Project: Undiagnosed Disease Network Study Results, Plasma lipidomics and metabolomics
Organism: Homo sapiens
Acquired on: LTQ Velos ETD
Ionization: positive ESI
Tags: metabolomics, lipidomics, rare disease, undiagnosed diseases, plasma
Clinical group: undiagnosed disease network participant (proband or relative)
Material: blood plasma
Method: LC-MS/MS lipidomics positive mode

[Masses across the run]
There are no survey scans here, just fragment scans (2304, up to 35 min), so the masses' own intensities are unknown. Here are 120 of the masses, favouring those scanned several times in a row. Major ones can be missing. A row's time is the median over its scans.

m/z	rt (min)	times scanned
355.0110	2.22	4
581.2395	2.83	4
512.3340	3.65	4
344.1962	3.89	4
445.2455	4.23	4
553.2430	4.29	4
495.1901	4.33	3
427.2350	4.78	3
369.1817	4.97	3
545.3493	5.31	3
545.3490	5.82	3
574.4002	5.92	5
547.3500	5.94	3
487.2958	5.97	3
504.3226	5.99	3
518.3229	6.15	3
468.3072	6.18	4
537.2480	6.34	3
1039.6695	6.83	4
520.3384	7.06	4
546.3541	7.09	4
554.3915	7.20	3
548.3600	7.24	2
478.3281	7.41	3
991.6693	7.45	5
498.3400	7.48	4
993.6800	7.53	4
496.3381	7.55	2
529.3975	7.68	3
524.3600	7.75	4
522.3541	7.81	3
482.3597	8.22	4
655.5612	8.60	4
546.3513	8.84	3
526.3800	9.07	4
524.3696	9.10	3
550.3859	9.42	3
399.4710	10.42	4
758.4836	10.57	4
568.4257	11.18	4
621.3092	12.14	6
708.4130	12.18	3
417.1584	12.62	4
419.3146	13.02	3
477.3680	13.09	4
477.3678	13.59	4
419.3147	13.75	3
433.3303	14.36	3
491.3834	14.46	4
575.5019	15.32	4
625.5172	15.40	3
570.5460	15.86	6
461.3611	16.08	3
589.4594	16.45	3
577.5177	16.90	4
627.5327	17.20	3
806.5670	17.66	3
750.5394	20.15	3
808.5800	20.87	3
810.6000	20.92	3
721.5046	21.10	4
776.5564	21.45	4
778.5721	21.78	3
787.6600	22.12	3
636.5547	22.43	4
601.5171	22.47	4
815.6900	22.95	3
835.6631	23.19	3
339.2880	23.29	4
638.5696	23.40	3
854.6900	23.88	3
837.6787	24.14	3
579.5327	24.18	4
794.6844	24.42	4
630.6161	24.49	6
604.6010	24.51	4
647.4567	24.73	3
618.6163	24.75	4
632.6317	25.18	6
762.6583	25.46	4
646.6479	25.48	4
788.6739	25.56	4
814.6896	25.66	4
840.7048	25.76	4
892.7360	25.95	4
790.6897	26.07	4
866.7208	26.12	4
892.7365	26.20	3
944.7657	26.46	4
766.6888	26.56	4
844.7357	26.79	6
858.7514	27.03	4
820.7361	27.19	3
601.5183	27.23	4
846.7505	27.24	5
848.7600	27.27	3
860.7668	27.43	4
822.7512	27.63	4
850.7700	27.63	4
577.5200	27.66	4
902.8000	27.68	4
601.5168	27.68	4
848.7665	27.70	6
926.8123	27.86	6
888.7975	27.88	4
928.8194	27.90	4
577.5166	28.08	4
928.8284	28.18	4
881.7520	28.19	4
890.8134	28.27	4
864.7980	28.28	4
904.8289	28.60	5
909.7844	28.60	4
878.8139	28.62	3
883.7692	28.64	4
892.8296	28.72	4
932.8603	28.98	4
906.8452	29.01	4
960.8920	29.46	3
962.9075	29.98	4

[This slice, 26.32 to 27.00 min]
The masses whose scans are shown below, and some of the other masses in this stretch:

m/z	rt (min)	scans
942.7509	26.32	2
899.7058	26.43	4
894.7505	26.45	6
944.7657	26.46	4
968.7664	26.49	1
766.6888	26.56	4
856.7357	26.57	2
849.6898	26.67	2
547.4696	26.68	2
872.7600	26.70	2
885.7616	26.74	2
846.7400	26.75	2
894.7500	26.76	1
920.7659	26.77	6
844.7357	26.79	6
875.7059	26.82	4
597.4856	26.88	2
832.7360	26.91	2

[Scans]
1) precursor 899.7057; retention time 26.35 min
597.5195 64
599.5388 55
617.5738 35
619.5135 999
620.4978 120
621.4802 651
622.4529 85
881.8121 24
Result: Best ion formula, uncertain: C57H96NaO6+. Another ion of the same compound would help confirm this.

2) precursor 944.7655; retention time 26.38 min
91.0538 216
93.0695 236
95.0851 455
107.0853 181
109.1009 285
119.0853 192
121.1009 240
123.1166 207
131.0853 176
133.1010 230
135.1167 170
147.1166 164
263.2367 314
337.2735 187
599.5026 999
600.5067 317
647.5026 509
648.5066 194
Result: Lipid: TG 58:10 (C61H98O6, [M+NH4]+).

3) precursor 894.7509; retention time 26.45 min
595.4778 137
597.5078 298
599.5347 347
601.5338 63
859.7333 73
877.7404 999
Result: Peaks explained: 601.5338 C43H69O+, 597.5078 C36H69O6+. Best ion formula, uncertain: C57H100NO6+. Much of the strong signal is not assigned to this ion.

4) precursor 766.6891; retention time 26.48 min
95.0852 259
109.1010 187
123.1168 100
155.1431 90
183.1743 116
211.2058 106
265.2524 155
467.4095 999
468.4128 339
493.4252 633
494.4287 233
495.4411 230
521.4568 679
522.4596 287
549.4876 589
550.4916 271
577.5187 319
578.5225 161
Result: [M+NH4]+ of TG 44:1, C47H88O6 (rule-based lipid annotation). Only the total of carbons and double bonds is known.

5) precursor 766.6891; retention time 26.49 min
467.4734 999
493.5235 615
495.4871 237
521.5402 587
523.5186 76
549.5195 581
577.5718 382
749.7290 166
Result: Best ion formula, uncertain: C47H92NO6+. This scan alone may not settle the call.

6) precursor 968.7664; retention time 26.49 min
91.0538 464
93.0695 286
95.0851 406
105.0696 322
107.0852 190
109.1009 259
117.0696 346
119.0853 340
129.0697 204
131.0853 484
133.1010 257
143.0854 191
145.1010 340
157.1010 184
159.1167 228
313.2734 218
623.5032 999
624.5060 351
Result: Lipid: TG 60:12 (C63H98O6, [M+NH4]+).

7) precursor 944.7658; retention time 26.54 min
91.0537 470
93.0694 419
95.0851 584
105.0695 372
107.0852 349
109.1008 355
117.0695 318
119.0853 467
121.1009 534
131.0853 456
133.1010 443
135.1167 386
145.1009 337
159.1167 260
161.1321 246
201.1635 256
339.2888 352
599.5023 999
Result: Assigned ions: 599.5023 C39H67O4+, 121.1009 C9H13+, 95.0851 C7H11+. triacylglycerol; TG 58:10; C61H98O6; [M+NH4]+. Sum composition; the individual chains are not resolved.

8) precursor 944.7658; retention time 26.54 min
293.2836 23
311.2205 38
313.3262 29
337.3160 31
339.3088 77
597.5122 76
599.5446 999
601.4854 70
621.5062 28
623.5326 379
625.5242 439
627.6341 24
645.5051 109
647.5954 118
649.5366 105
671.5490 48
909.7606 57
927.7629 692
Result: Best ion formula, uncertain: C61H102NO6+.

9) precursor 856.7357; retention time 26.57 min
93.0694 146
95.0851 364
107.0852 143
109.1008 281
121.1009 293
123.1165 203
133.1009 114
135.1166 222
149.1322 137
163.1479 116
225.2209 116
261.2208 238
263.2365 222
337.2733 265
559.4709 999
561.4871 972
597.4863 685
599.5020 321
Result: triacylglycerol; TG 51:5; C54H94O6; [M+NH4]+.

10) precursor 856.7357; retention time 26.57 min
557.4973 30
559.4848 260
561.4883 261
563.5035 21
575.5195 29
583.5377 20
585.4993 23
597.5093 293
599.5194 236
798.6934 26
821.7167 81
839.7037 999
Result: Ion formula C54H98NO6+; adduct and structure open.

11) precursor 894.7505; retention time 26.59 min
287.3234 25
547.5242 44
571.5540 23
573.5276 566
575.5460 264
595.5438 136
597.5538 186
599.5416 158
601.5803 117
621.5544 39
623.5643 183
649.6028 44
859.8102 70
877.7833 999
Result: Assigned ions: 595.5438 C41H71O2+, 547.5242 C40H67+. Best ion formula, uncertain: C57H100NO6+.

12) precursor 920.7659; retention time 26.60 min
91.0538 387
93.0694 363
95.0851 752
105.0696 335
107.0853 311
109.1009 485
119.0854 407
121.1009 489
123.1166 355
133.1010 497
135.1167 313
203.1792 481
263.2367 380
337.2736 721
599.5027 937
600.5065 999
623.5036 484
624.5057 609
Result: Fragment formulas: 599.5027 C39H67O4+, 95.0851 C7H11+. [M+NH4]+ of TG 56:8, C59H98O6 (rule-based lipid annotation).

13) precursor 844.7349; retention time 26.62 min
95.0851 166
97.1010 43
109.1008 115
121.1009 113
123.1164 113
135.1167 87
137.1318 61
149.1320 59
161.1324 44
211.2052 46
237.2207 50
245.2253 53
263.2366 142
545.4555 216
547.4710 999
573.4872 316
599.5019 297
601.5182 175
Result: Fragment formulas: 599.5019 C39H67O4+, 573.4872 C37H65O4+, 547.4710 C35H63O4+. [M+NH4]+ of TG 50:4, C53H94O6 (rule-based lipid annotation).

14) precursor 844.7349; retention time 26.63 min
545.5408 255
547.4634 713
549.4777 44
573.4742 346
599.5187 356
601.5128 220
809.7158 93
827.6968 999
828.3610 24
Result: Ion formula C53H98NO6+; adduct and structure open.

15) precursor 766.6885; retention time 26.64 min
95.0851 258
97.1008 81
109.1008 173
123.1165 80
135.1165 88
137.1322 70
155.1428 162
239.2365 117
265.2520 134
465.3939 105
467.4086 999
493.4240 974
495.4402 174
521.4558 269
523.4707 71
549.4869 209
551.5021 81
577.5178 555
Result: triacylglycerol; TG 44:1; C47H88O6; [M+NH4]+. Sum composition; the individual chains are not resolved.

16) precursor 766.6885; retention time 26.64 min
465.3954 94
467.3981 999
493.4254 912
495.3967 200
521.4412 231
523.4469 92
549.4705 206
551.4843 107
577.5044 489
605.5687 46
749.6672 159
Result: Ion formula C47H92NO6+; adduct and structure open.

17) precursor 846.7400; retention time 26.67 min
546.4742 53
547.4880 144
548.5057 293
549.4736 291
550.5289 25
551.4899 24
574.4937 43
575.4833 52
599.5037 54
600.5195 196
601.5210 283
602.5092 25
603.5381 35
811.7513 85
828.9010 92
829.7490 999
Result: Best ion formula, uncertain: C53H98NO6+. The selected precursor is its M+2 isotope peak.

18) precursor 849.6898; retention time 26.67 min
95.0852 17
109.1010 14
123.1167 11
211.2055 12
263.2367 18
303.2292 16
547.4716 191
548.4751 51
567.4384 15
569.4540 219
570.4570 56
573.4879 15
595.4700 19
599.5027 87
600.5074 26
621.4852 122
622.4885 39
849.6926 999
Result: Best ion formula, uncertain: C53H94NaO6+.

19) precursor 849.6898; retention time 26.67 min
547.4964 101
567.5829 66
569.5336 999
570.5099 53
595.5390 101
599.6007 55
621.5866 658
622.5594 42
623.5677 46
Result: Ion formula C53H94NaO6+; adduct and structure open. This scan alone may not settle the call.

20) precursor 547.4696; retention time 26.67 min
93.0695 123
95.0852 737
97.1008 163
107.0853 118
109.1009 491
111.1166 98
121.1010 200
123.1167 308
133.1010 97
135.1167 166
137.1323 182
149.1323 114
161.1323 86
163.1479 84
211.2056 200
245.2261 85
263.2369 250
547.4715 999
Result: Assigned product ions: 109.1009 C8H13+, 95.0852 C7H11+. Ion formula C35H63O4+; adduct and structure open. Class: Glycerolipids.

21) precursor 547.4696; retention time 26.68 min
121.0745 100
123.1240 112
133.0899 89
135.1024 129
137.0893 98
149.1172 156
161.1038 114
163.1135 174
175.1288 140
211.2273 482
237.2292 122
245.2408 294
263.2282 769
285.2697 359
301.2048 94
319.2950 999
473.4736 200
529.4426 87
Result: Ion formula C35H63O4+; adduct and structure open. This scan alone may not settle the call. Much of the strong signal is not assigned to this ion.

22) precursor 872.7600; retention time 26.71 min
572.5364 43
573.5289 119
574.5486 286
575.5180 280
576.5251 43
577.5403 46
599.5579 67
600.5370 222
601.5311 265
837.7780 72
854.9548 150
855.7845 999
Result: Best ion formula, uncertain: C55H100NO6+. The selected precursor is its M+2 isotope peak.

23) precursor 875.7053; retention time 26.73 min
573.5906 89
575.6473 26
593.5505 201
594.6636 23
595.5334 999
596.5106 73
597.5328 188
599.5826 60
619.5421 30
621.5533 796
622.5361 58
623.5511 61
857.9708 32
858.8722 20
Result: Ion formula C55H96NaO6+; adduct and structure open. This scan alone may not settle the call.

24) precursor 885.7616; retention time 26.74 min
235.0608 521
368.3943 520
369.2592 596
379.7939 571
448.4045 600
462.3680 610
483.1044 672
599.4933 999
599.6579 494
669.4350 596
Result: Best ion formula, uncertain: C55H101N2O6+. Another ion of the same compound would help confirm this.

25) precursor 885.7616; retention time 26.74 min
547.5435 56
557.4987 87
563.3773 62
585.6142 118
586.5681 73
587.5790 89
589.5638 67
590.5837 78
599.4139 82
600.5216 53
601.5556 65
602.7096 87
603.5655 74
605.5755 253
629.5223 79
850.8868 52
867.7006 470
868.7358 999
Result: Best ion formula, uncertain: C55H101N2O6+. Another ion of the same compound would help confirm this.

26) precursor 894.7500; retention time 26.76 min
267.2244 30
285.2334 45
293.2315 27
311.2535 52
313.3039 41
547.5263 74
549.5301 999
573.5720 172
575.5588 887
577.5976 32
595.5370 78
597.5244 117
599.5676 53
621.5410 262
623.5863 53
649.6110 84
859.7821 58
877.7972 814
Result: Ion formula C57H100NO6+; adduct and structure open. This scan alone may not settle the call.

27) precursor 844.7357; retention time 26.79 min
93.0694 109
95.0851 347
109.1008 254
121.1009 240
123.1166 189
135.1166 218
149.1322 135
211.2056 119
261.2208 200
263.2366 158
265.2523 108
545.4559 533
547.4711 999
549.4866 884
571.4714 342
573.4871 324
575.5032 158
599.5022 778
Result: Assigned product ions: 599.5022 C39H67O4+, 549.4866 C35H65O4+, 547.4711 C35H63O4+, 545.4559 C35H61O4+. triacylglycerol; TG 50:4; C53H94O6; [M+NH4]+. Only the total of carbons and double bonds is known.

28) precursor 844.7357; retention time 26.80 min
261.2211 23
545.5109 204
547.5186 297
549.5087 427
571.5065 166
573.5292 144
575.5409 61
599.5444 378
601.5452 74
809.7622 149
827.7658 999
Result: Best ion formula, uncertain: C53H98NO6+. This scan alone may not settle the call.

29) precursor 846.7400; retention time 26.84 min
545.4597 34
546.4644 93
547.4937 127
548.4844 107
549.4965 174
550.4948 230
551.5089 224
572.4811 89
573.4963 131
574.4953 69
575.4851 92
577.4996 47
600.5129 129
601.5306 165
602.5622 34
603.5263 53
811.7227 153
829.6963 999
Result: Ion formula C53H98NO6+; adduct and structure open. The selected precursor is its M+2 isotope peak.

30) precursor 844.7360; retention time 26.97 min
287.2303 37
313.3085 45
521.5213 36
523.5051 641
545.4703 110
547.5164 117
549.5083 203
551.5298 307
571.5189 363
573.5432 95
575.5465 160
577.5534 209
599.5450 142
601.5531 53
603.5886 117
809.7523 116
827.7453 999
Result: Best ion formula, uncertain: C53H98NO6+. This scan alone may not settle the call.

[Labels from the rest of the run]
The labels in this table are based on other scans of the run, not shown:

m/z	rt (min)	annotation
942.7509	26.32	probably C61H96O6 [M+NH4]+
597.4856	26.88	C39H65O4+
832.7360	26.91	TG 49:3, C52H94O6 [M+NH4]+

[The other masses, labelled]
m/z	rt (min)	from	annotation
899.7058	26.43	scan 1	tentatively C57H96NaO6+
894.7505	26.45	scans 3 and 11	tentatively C57H100NO6+ (the spectrum may be mixed)
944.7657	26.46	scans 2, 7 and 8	TG 58:10, C61H98O6 [M+NH4]+
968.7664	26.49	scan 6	TG 60:12, C63H98O6 [M+NH4]+
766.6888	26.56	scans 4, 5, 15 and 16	TG 44:1, C47H88O6 [M+NH4]+
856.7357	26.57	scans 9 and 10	TG 51:5, C54H94O6 [M+NH4]+
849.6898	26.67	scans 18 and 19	tentatively C53H94NaO6+
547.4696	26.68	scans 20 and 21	C35H63O4+
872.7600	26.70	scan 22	perhaps an isotope peak of C55H100NO6+
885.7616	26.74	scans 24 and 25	tentatively C55H101N2O6+
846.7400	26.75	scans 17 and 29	perhaps an isotope peak of C53H98NO6+
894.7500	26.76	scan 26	probably C57H100NO6+
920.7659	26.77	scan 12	TG 56:8, C59H98O6 [M+NH4]+
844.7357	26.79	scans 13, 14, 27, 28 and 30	TG 50:4, C53H94O6 [M+NH4]+
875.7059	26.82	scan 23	probably C55H96NaO6+